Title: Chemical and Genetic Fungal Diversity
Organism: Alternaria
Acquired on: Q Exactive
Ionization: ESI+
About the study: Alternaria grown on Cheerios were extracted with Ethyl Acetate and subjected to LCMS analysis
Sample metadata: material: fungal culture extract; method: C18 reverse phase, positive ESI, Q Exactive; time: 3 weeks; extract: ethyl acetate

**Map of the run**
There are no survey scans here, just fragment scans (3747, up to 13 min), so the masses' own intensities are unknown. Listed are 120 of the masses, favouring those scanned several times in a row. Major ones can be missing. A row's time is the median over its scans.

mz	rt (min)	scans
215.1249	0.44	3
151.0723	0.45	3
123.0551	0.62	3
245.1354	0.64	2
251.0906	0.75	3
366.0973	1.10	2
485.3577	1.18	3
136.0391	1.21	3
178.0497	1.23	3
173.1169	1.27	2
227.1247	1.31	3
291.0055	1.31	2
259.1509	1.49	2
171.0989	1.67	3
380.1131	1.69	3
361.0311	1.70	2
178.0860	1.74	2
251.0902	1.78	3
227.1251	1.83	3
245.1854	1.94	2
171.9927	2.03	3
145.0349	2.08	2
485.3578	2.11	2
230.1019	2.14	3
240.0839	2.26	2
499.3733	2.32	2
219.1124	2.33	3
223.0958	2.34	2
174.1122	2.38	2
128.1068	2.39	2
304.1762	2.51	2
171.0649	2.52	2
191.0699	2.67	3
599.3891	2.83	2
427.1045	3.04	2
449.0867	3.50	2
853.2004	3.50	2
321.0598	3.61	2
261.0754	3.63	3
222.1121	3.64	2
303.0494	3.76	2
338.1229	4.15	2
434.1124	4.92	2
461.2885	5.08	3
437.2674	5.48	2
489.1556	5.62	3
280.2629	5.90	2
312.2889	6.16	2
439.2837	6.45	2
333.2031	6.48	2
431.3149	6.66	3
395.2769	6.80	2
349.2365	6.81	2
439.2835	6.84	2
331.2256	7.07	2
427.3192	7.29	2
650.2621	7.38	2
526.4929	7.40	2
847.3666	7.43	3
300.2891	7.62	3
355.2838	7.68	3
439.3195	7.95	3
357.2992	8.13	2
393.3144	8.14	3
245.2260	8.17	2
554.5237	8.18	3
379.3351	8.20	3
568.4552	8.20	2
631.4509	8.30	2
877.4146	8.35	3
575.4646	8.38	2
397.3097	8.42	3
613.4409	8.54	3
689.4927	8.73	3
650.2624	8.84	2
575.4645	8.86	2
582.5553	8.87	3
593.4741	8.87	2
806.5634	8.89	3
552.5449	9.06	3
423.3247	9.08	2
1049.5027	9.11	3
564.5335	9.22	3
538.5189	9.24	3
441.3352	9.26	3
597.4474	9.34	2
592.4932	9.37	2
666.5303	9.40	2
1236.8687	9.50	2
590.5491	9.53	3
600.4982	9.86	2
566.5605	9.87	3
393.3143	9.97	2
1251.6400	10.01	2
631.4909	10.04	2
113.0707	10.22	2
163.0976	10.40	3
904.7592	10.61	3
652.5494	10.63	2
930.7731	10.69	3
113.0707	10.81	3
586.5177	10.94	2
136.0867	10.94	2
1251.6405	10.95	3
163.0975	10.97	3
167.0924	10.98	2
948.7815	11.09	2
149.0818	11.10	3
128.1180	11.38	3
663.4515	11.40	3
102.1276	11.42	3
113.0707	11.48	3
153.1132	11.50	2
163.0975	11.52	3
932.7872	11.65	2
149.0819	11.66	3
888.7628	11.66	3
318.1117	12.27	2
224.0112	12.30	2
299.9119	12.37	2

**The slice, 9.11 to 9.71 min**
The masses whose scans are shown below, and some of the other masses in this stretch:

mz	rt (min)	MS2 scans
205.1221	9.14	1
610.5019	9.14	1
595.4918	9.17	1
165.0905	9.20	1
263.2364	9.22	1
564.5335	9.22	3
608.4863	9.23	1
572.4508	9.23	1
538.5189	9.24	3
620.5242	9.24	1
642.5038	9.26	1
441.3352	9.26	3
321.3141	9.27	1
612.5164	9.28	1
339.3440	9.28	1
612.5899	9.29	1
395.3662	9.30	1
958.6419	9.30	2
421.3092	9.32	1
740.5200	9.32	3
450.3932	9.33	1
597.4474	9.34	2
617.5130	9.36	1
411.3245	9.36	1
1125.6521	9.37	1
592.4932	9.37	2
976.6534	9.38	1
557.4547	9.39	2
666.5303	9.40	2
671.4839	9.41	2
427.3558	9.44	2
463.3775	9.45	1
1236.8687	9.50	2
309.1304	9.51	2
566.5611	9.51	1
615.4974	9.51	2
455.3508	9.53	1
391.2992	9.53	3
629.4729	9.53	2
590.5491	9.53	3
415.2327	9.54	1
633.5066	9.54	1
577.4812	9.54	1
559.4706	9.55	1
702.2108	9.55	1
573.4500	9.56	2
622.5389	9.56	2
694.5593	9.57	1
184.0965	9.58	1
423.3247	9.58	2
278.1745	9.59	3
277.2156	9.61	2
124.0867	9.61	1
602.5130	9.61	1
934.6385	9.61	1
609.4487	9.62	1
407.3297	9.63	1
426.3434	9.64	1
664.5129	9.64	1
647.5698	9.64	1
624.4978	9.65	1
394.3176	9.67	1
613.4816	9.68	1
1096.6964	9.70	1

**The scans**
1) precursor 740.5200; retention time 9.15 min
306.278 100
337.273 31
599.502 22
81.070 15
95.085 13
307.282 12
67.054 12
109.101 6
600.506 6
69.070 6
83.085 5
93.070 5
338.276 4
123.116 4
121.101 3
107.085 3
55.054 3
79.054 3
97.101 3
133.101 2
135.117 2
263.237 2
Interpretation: C41H75NO8P+; most likely C41H74NO8P as [M+H]+. No structure assigned. (p = 0.99). Class: Glycerophospholipids.
Annotated peaks:
- 67.054 C5H7+
- 69.070 C5H9+
- 81.070 C6H9+
- 83.085 C6H11+
- 93.070 C7H9+
- 95.085 C7H11+
- 109.101 C8H13+
- 123.116 C9H15+
- 306.278 C20H36NO+
- 337.273 C21H37O3+
- 599.502 C39H67O4+ (C2H8NO4P lost)

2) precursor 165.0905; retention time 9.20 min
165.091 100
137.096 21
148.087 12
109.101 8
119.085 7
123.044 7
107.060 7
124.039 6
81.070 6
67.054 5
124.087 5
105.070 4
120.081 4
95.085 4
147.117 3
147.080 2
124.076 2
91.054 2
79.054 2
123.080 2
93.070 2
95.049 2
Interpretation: Mass differences fit CO to 137.096, C3H6 to 123.044, CH2O2 to 119.085, C2H4O2 to 105.070. Fragments with one fitting formula: 148.087 C8H10N3+, 137.096 C9H13O+, 124.087 C6H10N3+, 124.076 C7H10NO+, 123.080 C8H11O+, 123.044 C7H7O2+, 120.081 C8H10N+, 119.085 C9H11+, 109.101 C8H13+, 107.060 C6H7N2+, 105.070 C8H9+, 95.085 C7H11+, 95.049 C6H7O+, 93.070 C7H9+, 91.054 C7H7+, 81.070 C6H9+, 79.054 C6H7+, 67.054 C5H7+. Commonly read as 120.081 (phenylalanine immonium), though other structures fit. No confident formula. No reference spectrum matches.

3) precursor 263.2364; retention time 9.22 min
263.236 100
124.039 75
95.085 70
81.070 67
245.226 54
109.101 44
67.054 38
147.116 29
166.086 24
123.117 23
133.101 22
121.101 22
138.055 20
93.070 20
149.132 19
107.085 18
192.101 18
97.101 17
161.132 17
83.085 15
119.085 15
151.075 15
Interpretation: The ion is C18H31O+. (p = 1.00).
Annotated peaks:
- 67.054 C5H7+ (C13H24O lost)
- 81.070 C6H9+ (C12H22O lost)
- 83.085 C6H11+ (C12H20O lost)
- 93.070 C7H9+ (C11H22O lost)
- 95.085 C7H11+ (C11H20O lost)
- 97.101 C7H13+ (C11H18O lost)
- 107.085 C8H11+ (C10H20O lost)
- 109.101 C8H13+ (C10H18O lost)
- 119.085 C9H11+ (C9H20O lost)
- 123.117 C9H15+ (C9H16O lost)
- 133.101 C10H13+ (C8H18O lost)
- 147.116 C11H15+ (C7H16O lost)
- 149.132 C11H17+ (C7H14O lost)
- 161.132 C12H17+ (C6H14O lost)
- 245.226 C18H29+ (H2O lost)
- 263.236 C18H31O+ (precursor)

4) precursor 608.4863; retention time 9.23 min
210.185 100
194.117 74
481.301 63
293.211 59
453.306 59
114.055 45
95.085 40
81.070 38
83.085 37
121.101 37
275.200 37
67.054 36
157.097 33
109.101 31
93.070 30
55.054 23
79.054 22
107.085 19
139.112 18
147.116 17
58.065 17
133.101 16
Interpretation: Ion formula probably C36H66NO6+. This scan alone may not settle the call. (p = 0.62).
Annotated peaks:
- 55.054 C4H7+
- 58.065 C3H8N+
- 67.054 C5H7+
- 79.054 C6H7+
- 81.070 C6H9+
- 83.085 C6H11+
- 93.070 C7H9+
- 95.085 C7H11+
- 107.085 C8H11+
- 109.101 C8H13+
- 114.055 C5H8NO2+
- 133.101 C10H13+
- 139.112 C9H15O+
- 147.116 C11H15+
- 194.117 C11H16NO2+
- 210.185 C13H24NO+
- 275.200 C18H27O2+
- 293.211 C18H29O3+

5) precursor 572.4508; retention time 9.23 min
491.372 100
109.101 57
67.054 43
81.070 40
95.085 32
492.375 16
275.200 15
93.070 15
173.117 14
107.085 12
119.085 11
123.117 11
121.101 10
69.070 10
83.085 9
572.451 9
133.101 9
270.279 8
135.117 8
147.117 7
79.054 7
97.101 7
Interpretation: Ion formula probably C32H62NO7+. (p = 0.56).
Annotated peaks:
- 67.054 C5H7+
- 69.070 C5H9+
- 79.054 C6H7+
- 81.070 C6H9+
- 83.085 C6H11+
- 93.070 C7H9+
- 95.085 C7H11+
- 97.101 C7H13+
- 107.085 C8H11+
- 109.101 C8H13+
- 119.085 C9H11+
- 123.117 C9H15+
- 133.101 C10H13+
- 135.117 C10H15+
- 147.117 C11H15+
- 173.117 C9H17O3+
- 270.279 C17H36NO+
- 275.200 C18H27O2+
- 491.372 C30H51O5+
- 572.451 C32H62NO7+ (precursor)

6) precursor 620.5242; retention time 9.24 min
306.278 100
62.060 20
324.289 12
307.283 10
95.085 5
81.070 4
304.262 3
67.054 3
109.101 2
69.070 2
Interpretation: Ion formula probably C38H70NO5+. (p = 0.87).
Annotated peaks:
- 62.060 C2H8NO+
- 81.070 C6H9+
- 95.085 C7H11+
- 306.278 C20H36NO+
- 324.289 C20H38NO2+

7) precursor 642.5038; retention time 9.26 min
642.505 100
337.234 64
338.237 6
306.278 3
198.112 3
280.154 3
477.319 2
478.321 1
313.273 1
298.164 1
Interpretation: Ion formula probably C38H69NNaO5+. Another ion of the same compound would help confirm this. (p = 0.82).
Annotated peaks:
- 198.112 C10H16NO3+
- 280.154 C15H22NO4+
- 306.278 C20H36NO+
- 337.234 C18H34NaO4+
- 642.505 C38H69NNaO5+ (precursor)

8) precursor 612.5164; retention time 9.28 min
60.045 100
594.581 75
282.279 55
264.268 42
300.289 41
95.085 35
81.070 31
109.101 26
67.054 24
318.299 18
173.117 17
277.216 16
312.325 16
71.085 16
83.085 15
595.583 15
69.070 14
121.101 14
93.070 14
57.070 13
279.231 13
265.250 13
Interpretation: Ion formula probably C36H70NO6+. This scan alone may not settle the call. (p = 0.78).
Annotated peaks:
- 57.070 C4H9+
- 67.054 C5H7+
- 69.070 C5H9+
- 71.085 C5H11+
- 81.070 C6H9+
- 83.085 C6H11+
- 93.070 C7H9+
- 95.085 C7H11+
- 109.101 C8H13+
- 173.117 C9H17O3+
- 264.268 C18H34N+
- 277.216 C18H29O2+
- 279.231 C18H31O2+
- 282.279 C18H36NO+
- 300.289 C18H38NO2+
- 312.325 C20H42NO+
- 318.299 C18H40NO3+

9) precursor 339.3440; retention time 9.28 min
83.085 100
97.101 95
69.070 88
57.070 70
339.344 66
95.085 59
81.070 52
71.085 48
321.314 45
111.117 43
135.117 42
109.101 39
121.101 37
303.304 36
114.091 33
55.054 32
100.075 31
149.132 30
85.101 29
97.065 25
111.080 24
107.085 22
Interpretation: C22H44NO+; most likely C22H43NO as [M+H]+. No structure assigned. The selected precursor is its M+1 isotope peak. (p = 0.88)

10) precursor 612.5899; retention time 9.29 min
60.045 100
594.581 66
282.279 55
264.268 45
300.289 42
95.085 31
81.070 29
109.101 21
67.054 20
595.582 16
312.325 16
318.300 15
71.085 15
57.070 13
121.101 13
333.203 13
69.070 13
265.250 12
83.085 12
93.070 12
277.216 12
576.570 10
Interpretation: A weak lead: Cer 38:0;O3, C38H77NO4, [M+H]+. (p = 0.67).
Annotated peaks:
- 57.070 C4H9+
- 60.045 C2H6NO+
- 67.054 C5H7+
- 69.070 C5H9+
- 71.085 C5H11+
- 81.070 C6H9+
- 83.085 C6H11+
- 93.070 C7H9+
- 95.085 C7H11+
- 109.101 C8H13+
- 264.268 C18H34N+
- 277.216 C18H29O2+
- 282.279 C18H36NO+
- 300.289 C18H38NO2+
- 312.325 C20H42NO+
- 318.300 C18H40NO3+
- 576.570 C38H74NO2+ (2 H2O lost)
- 594.581 C38H76NO3+ (H2O lost)

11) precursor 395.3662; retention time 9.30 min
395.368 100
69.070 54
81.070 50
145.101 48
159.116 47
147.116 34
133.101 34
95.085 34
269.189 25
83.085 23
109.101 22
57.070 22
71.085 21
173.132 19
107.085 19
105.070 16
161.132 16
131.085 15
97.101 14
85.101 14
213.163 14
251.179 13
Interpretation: C29H47+; most likely C29H50O2 as [M+H-2H2O]+. No structure assigned. (p = 0.86). Class: Steroids and steroid derivatives.
Annotated peaks:
- 57.070 C4H9+
- 69.070 C5H9+
- 71.085 C5H11+
- 81.070 C6H9+
- 83.085 C6H11+
- 85.101 C6H13+
- 95.085 C7H11+
- 97.101 C7H13+
- 105.070 C8H9+
- 107.085 C8H11+
- 109.101 C8H13+
- 131.085 C10H11+
- 133.101 C10H13+
- 145.101 C11H13+
- 147.116 C11H15+
- 159.116 C12H15+
- 161.132 C12H17+
- 173.132 C13H17+
- 213.163 C16H21+ (C13H26 lost)
- 395.368 C29H47+ (precursor)

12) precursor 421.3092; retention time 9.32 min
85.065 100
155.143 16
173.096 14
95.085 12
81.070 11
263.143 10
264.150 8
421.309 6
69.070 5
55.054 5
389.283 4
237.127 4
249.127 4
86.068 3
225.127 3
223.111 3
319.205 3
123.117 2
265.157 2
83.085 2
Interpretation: Ion formula probably C29H41O2+. (p = 0.56).
Annotated peaks:
- 55.054 C4H7+
- 69.070 C5H9+
- 81.070 C6H9+
- 85.065 C5H9O+
- 95.085 C7H11+
- 155.143 C10H19O+
- 173.096 C12H13O+
- 237.127 C17H17O+ (C12H24O lost)
- 249.127 C18H17O+ (C11H24O lost)
- 263.143 C19H19O+ (C10H22O lost)
- 389.283 C28H37O+ (CH4O lost)
- 421.309 C29H41O2+ (precursor)

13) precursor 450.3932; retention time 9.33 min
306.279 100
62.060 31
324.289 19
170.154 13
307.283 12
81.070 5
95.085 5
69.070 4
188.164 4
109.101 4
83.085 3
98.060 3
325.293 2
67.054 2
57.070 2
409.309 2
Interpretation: C28H52NO3+; most likely C28H51NO3 as [M+H]+. No structure assigned. (p = 0.80). Class: Fatty Acyls.
Annotated peaks:
- 62.060 C2H8NO+
- 69.070 C5H9+
- 81.070 C6H9+
- 95.085 C7H11+
- 170.154 C10H20NO+
- 306.279 C20H36NO+ (C8H16O2 lost)
- 324.289 C20H38NO2+ (C8H14O lost)
Possible structures for C28H51NO3 [M+H]+ (probability):
- 0.15 CCCCCC=CCC=CCCCCCCCC(=O)NCCOC(=O)CCCCCCC (in silico)
- 0.85 not listed

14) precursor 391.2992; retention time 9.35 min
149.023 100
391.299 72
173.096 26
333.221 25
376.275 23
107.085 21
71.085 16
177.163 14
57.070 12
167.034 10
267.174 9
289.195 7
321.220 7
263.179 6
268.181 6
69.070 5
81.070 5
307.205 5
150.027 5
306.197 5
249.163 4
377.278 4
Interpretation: Ion formula probably C28H39O+. Another ion of the same compound would help confirm this. (p = 0.83).
Annotated peaks:
- 57.070 C4H9+
- 69.070 C5H9+
- 71.085 C5H11+
- 81.070 C6H9+
- 107.085 C8H11+
- 173.096 C12H13O+
- 177.163 C13H21+
- 249.163 C19H21+ (C9H18O lost)
- 263.179 C20H23+ (C8H16O lost)
- 267.174 C19H23O+ (C9H16 lost)
- 289.195 C22H25+ (C6H14O lost)
- 307.205 C22H27O+ (C6H12 lost)
- 321.220 C23H29O+ (C5H10 lost)
- 333.221 C24H29O+ (C4H10 lost)
- 376.275 C27H36O+•
- 391.299 C28H39O+ (precursor)

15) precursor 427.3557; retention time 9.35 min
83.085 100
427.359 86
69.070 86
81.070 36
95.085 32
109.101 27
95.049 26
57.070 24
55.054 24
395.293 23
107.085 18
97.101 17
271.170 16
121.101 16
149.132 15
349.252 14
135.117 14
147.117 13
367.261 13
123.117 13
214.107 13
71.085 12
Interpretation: Formula candidates: C29H47O2+ 0.67. Under C29H47O2+: fragments: 149.132 C11H17+, 147.117 C11H15+, 135.117 C10H15+, 123.117 C9H15+, 109.101 C8H13+, 107.085 C8H11+, 97.101 C7H13+, 95.085 C7H11+, 95.049 C6H7O+, 83.085 C6H11+, 81.070 C6H9+, 71.085 C5H11+, 69.070 C5H9+, 57.070 C4H9+, 55.054 C4H7+. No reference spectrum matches.

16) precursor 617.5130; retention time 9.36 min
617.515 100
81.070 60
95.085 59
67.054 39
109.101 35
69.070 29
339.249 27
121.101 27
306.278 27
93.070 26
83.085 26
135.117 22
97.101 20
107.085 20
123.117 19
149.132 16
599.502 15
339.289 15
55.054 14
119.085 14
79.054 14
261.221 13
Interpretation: Ion formula probably C39H69O5+. (p = 0.70).
Annotated peaks:
- 55.054 C4H7+
- 67.054 C5H7+
- 69.070 C5H9+
- 79.054 C6H7+
- 81.070 C6H9+
- 83.085 C6H11+
- 93.070 C7H9+
- 95.085 C7H11+
- 97.101 C7H13+
- 107.085 C8H11+
- 109.101 C8H13+
- 119.085 C9H11+
- 123.117 C9H15+
- 135.117 C10H15+
- 149.132 C11H17+
- 261.221 C18H29O+
- 339.289 C21H39O3+
- 599.502 C39H67O4+ (H2O lost)
- 617.515 C39H69O5+ (precursor)

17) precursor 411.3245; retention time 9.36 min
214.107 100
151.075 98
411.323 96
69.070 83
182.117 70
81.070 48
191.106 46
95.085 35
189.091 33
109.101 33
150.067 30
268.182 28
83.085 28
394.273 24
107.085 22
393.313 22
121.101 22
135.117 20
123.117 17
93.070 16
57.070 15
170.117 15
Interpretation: The ion is C28H43O2+. (p = 0.94). Class: Steroids and steroid derivatives. This scan alone may not settle the call.
Annotated peaks:
- 57.070 C4H9+
- 69.070 C5H9+
- 81.070 C6H9+
- 83.085 C6H11+
- 93.070 C7H9+
- 95.085 C7H11+
- 107.085 C8H11+
- 109.101 C8H13+
- 123.117 C9H15+
- 135.117 C10H15+
- 150.067 C9H10O2+•
- 151.075 C9H11O2+
- 189.091 C12H13O2+
- 191.106 C12H15O2+
- 268.182 C19H24O+•
- 393.313 C28H41O+ (H2O lost)
- 411.323 C28H43O2+ (precursor)
Possible structures for C28H44O3 [M+H-H2O]+ (probability):
- 0.07 Ergosterol peroxide, CC(C)C(C)C=CC(C)C1CCC2C1(C)CCC1C23C=CC2(CC(O)CCC12C)OO3
- 0.04 CC(C)C(C)C=CC(C)C1CCC2C(=CC3OOCC4=C3CC(O)CC4)CCCC21C
- 0.89 not listed

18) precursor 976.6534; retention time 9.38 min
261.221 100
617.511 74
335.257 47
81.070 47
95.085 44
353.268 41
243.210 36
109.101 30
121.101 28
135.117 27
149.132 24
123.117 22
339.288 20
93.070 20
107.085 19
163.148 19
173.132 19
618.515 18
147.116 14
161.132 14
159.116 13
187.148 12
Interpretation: Fragments with one fitting formula: 173.132 C13H17+, 163.148 C12H19+, 161.132 C12H17+, 159.116 C12H15+, 149.132 C11H17+, 147.116 C11H15+, 135.117 C10H15+, 123.117 C9H15+, 109.101 C8H13+, 107.085 C8H11+, 95.085 C7H11+, 93.070 C7H9+, 81.070 C6H9+. No confident formula. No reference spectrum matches.

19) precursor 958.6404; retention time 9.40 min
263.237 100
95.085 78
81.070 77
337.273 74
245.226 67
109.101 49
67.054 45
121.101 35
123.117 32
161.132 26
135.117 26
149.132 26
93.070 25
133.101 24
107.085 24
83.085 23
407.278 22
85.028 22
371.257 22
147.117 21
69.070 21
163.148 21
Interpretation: Fragments with one fitting formula: 163.148 C12H19+, 161.132 C12H17+, 149.132 C11H17+, 147.117 C11H15+, 135.117 C10H15+, 133.101 C10H13+, 123.117 C9H15+, 109.101 C8H13+, 107.085 C8H11+, 95.085 C7H11+, 93.070 C7H9+, 85.028 C4H5O2+, 83.085 C6H11+, 81.070 C6H9+, 69.070 C5H9+, 67.054 C5H7+. No confident formula. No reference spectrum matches.

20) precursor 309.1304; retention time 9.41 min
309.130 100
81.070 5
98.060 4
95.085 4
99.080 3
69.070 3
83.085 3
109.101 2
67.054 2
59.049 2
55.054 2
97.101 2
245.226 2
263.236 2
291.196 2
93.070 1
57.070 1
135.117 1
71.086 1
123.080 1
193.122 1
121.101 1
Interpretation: C14H22NaO6+; most likely C14H22O6 as [M+Na]+. No structure assigned. (p = 0.73).
Annotated peaks:
- 55.054 C4H7+
- 57.070 C4H9+
- 59.049 C3H7O+
- 67.054 C5H7+
- 69.070 C5H9+
- 71.086 C5H11+
- 81.070 C6H9+
- 83.085 C6H11+
- 93.070 C7H9+
- 95.085 C7H11+
- 97.101 C7H13+
- 99.080 C6H11O+
- 109.101 C8H13+
- 123.080 C8H11O+ (C6H11NaO5 lost)
- 135.117 C10H15+ (C4H7NaO6 lost)
- 193.122 C12H17O2+ (C2H5NaO4 lost)
- 309.130 C14H22NaO6+ (precursor)

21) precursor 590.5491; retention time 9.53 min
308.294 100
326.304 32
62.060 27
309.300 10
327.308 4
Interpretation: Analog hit: Cer 36:2;O2 | [M+H-H2O]+ | delta +44.0262 | +C2H4O. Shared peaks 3, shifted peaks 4. Ion formula C38H72NO3+. The scaffold is a hypothesis.
Annotated peaks:
- 308.294 C20H38NO+
- 326.304 C20H40NO2+

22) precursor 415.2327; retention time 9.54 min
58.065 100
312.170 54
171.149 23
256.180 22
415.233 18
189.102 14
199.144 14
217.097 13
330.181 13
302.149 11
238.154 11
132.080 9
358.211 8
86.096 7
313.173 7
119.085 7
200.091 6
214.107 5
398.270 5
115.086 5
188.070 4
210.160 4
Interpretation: Level 3: C22H30N4O4 | [M+H]+ | Tentoxin or isomer | CC(C)CC1NC(=O)C(C)N(C)C(=O)CNC(=O)C(=Cc2ccccc2)N(C)C1=O. Belongs to Organic acids and derivatives > Carboxylic acids and derivatives.
Annotated peaks:
- 58.065 C3H8N+
- 86.096 C5H12N+
- 115.086 C5H11N2O+
- 132.080 C9H10N+
- 171.149 C9H19N2O+
- 188.070 C11H10NO2+
- 189.102 C11H13N2O+
- 199.144 C10H19N2O2+
- 210.160 C11H20N3O+
- 217.097 C12H13N2O2+ (C10H18N2O2 lost)
- 238.154 C12H20N3O2+ (C10H11NO2 lost)
- 256.180 C16H22N3+ (C6H9NO4 lost)
- 302.149 C16H20N3O3+ (C6H11NO lost)
- 312.170 C18H22N3O2+ (C4H9NO2 lost)
- 330.181 C18H24N3O3+ (C4H7NO lost)
- 358.211 C20H28N3O3+ (C2H3NO lost)
- 415.233 C22H31N4O4+ (precursor)

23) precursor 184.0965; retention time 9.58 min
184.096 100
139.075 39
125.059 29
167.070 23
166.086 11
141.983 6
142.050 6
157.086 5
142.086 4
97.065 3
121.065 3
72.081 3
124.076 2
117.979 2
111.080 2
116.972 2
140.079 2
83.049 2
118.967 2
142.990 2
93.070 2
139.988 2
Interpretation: C9H14NO3+; most likely C9H13NO3 as [M+H]+. No structure assigned. (p = 0.91).
Annotated peaks:
- 72.081 C4H10N+ (C5H4O3 lost)
- 83.049 C5H7O+ (C4H7NO2 lost)
- 93.070 C7H9+ (C2H5NO3 lost)
- 97.065 C6H9O+ (C3H5NO2 lost)
- 111.080 C7H11O+ (C2H3NO2 lost)
- 121.065 C8H9O+ (CH5NO2 lost)
- 124.076 C7H10NO+ (C2H4O2 lost)
- 125.059 C7H9O2+ (C2H5NO lost)
- 139.075 C8H11O2+ (CH3NO lost)
- 142.050 C6H8NO3+ (C3H6 lost)
- 142.086 C7H12NO2+ (C2H2O lost)
- 157.086 C8H13O3+ (HCN lost)
- 166.086 C9H12NO2+ (H2O lost)
- 167.070 C9H11O3+ (NH3 lost)
- 184.096 C9H14NO3+ (precursor)
Possible structures for C9H13NO3 [M+H]+ (probability):
- 0.15 3-Aipta, CC(=O)C1=C(O)C(C(C)C)NC1=O
- 0.85 not listed

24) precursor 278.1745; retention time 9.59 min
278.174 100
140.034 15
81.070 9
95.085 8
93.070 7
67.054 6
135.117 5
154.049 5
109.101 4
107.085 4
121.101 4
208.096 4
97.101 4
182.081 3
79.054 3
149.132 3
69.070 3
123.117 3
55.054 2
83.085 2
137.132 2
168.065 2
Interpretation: C16H24NO3+; most likely C16H23NO3 as [M+H]+. No structure assigned. (p = 0.88).
Annotated peaks:
- 55.054 C4H7+
- 67.054 C5H7+
- 69.070 C5H9+
- 79.054 C6H7+ (C10H17NO3 lost)
- 81.070 C6H9+ (C10H15NO3 lost)
- 83.085 C6H11+ (C10H13NO3 lost)
- 93.070 C7H9+ (C9H15NO3 lost)
- 95.085 C7H11+ (C9H13NO3 lost)
- 97.101 C7H13+ (C9H11NO3 lost)
- 107.085 C8H11+ (C8H13NO3 lost)
- 109.101 C8H13+ (C8H11NO3 lost)
- 123.117 C9H15+ (C7H9NO3 lost)
- 135.117 C10H15+ (C6H9NO3 lost)
- 137.132 C10H17+ (C6H7NO3 lost)
- 140.034 C6H6NO3+ (C10H18 lost)
- 149.132 C11H17+ (C5H7NO3 lost)
- 154.049 C7H8NO3+ (C9H16 lost)
- 168.065 C8H10NO3+ (C8H14 lost)
- 182.081 C9H12NO3+ (C7H12 lost)
- 208.096 C11H14NO3+ (C5H10 lost)
- 278.174 C16H24NO3+ (precursor)
Possible structures for C16H23NO3 [M+H]+ (probability):
- 0.33 Cordypyridone B, C=CC1(C)CC(C)CC(C)C1c1c(O)ccn(O)c1=O
- 0.16 CC1CC(C)C2c3c(ccn(O)c3=O)OC(C)C2(C)C1
- 0.12 C=CCC1CC(C)CC(C)C1c1c(O)ccn(O)c1=O
- 0.10 Hypocrellutin A, CC1CC(C)C2c3c(ccn(O)c3=O)OC(C)(C1)C2C
- 0.29 not listed

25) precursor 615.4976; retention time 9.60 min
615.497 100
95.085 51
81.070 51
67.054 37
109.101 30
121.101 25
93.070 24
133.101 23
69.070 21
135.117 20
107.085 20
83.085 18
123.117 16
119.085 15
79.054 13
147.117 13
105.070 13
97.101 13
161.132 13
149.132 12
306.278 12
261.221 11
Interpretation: The ion is C39H67O5+. (p = 0.99). Class: Glycerolipids.
Annotated peaks:
- 67.054 C5H7+
- 69.070 C5H9+
- 79.054 C6H7+
- 81.070 C6H9+
- 83.085 C6H11+
- 93.070 C7H9+
- 95.085 C7H11+
- 97.101 C7H13+
- 105.070 C8H9+
- 107.085 C8H11+
- 109.101 C8H13+
- 119.085 C9H11+
- 123.117 C9H15+
- 133.101 C10H13+
- 135.117 C10H15+
- 147.117 C11H15+
- 149.132 C11H17+
- 161.132 C12H17+
- 261.221 C18H29O+
- 615.497 C39H67O5+ (precursor)

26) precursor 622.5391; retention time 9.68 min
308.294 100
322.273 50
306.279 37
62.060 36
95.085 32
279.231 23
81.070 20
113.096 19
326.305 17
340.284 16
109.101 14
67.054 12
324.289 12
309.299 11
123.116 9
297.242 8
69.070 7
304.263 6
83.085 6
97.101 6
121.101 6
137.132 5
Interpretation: The ion is C38H72NO5+. (p = 0.93).
Annotated peaks:
- 62.060 C2H8NO+
- 67.054 C5H7+
- 69.070 C5H9+
- 81.070 C6H9+
- 83.085 C6H11+
- 95.085 C7H11+
- 97.101 C7H13+
- 109.101 C8H13+
- 113.096 C7H13O+
- 123.116 C9H15+
- 137.132 C10H17+
- 279.231 C18H31O2+
- 297.242 C18H33O3+
- 304.263 C20H34NO+
- 306.279 C20H36NO+
- 308.294 C20H38NO+
- 322.273 C20H36NO2+
- 324.289 C20H38NO2+
- 326.305 C20H40NO2+
- 340.284 C20H38NO3+

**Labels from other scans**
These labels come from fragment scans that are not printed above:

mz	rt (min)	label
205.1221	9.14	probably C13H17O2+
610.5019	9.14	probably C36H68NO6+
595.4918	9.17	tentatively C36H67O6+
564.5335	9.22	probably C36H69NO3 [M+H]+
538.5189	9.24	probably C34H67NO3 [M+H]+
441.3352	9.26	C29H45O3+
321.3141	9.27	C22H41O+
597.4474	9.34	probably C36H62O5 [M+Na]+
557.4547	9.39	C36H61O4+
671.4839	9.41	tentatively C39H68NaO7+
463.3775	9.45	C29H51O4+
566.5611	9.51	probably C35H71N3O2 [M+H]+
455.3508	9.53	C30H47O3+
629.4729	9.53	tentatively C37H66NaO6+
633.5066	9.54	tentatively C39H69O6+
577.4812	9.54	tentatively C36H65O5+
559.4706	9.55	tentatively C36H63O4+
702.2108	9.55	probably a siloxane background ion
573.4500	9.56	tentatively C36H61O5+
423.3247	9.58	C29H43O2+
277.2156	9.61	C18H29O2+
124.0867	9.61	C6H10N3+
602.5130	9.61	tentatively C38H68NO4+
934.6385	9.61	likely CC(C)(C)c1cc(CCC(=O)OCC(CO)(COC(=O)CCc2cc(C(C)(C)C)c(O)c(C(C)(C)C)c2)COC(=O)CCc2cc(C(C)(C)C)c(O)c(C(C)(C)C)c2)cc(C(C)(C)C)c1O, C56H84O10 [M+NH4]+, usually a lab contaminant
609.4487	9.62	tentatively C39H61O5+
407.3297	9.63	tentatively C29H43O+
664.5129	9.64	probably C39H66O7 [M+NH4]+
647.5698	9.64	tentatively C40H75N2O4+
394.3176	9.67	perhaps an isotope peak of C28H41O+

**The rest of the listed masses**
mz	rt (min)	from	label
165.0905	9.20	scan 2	unassigned
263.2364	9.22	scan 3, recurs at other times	C18H31O+ (perhaps background, or a peak's tail)
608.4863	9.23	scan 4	tentatively C36H66NO6+
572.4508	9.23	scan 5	tentatively C32H62NO7+
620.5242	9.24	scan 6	tentatively C38H70NO5+
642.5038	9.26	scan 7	tentatively C38H69NNaO5+
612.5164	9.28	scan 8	tentatively C36H70NO6+
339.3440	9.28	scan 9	perhaps an isotope peak of C22H44NO+
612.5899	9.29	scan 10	tentatively Cer 38:0;O3, C38H77NO4 [M+H]+
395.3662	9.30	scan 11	probably C29H50O2 [M+H-2H2O]+
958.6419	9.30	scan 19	unassigned
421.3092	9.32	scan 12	tentatively C29H41O2+
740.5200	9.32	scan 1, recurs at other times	probably C41H74NO8P [M+H]+ (perhaps background, or a peak's tail)
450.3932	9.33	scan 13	probably C28H51NO3 [M+H]+
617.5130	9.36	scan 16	tentatively C39H69O5+
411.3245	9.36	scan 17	probably C28H43O2+
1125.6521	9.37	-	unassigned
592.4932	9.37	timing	probably [M+NH4]+ of the molecule that gives 597.4474 (C36H62O5)
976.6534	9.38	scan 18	unassigned
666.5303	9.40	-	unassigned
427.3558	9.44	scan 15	unassigned
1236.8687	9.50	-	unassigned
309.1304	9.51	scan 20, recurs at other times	probably C14H22O6 [M+Na]+ (perhaps background, or a peak's tail)
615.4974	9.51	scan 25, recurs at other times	C39H67O5+ (perhaps background, or a peak's tail)
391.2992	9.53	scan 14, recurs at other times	tentatively C28H39O+ (perhaps background, or a peak's tail)
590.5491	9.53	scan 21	C38H72NO3+
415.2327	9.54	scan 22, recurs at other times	tentatively Tentoxin or an isomer, C22H30N4O4 [M+H]+ (perhaps background, or a peak's tail)
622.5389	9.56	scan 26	C38H72NO5+
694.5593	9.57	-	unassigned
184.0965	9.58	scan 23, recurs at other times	probably C9H13NO3 [M+H]+ (perhaps background, or a peak's tail)
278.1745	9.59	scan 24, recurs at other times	probably C16H23NO3 [M+H]+ (perhaps background, or a peak's tail)
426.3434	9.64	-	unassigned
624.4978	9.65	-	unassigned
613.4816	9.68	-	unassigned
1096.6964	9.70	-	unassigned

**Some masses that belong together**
- At 9.34 min, 2 masses probably come from one molecule, C36H62O5: 597.4474 [M+Na]+ and 592.4932 [M+NH4]+.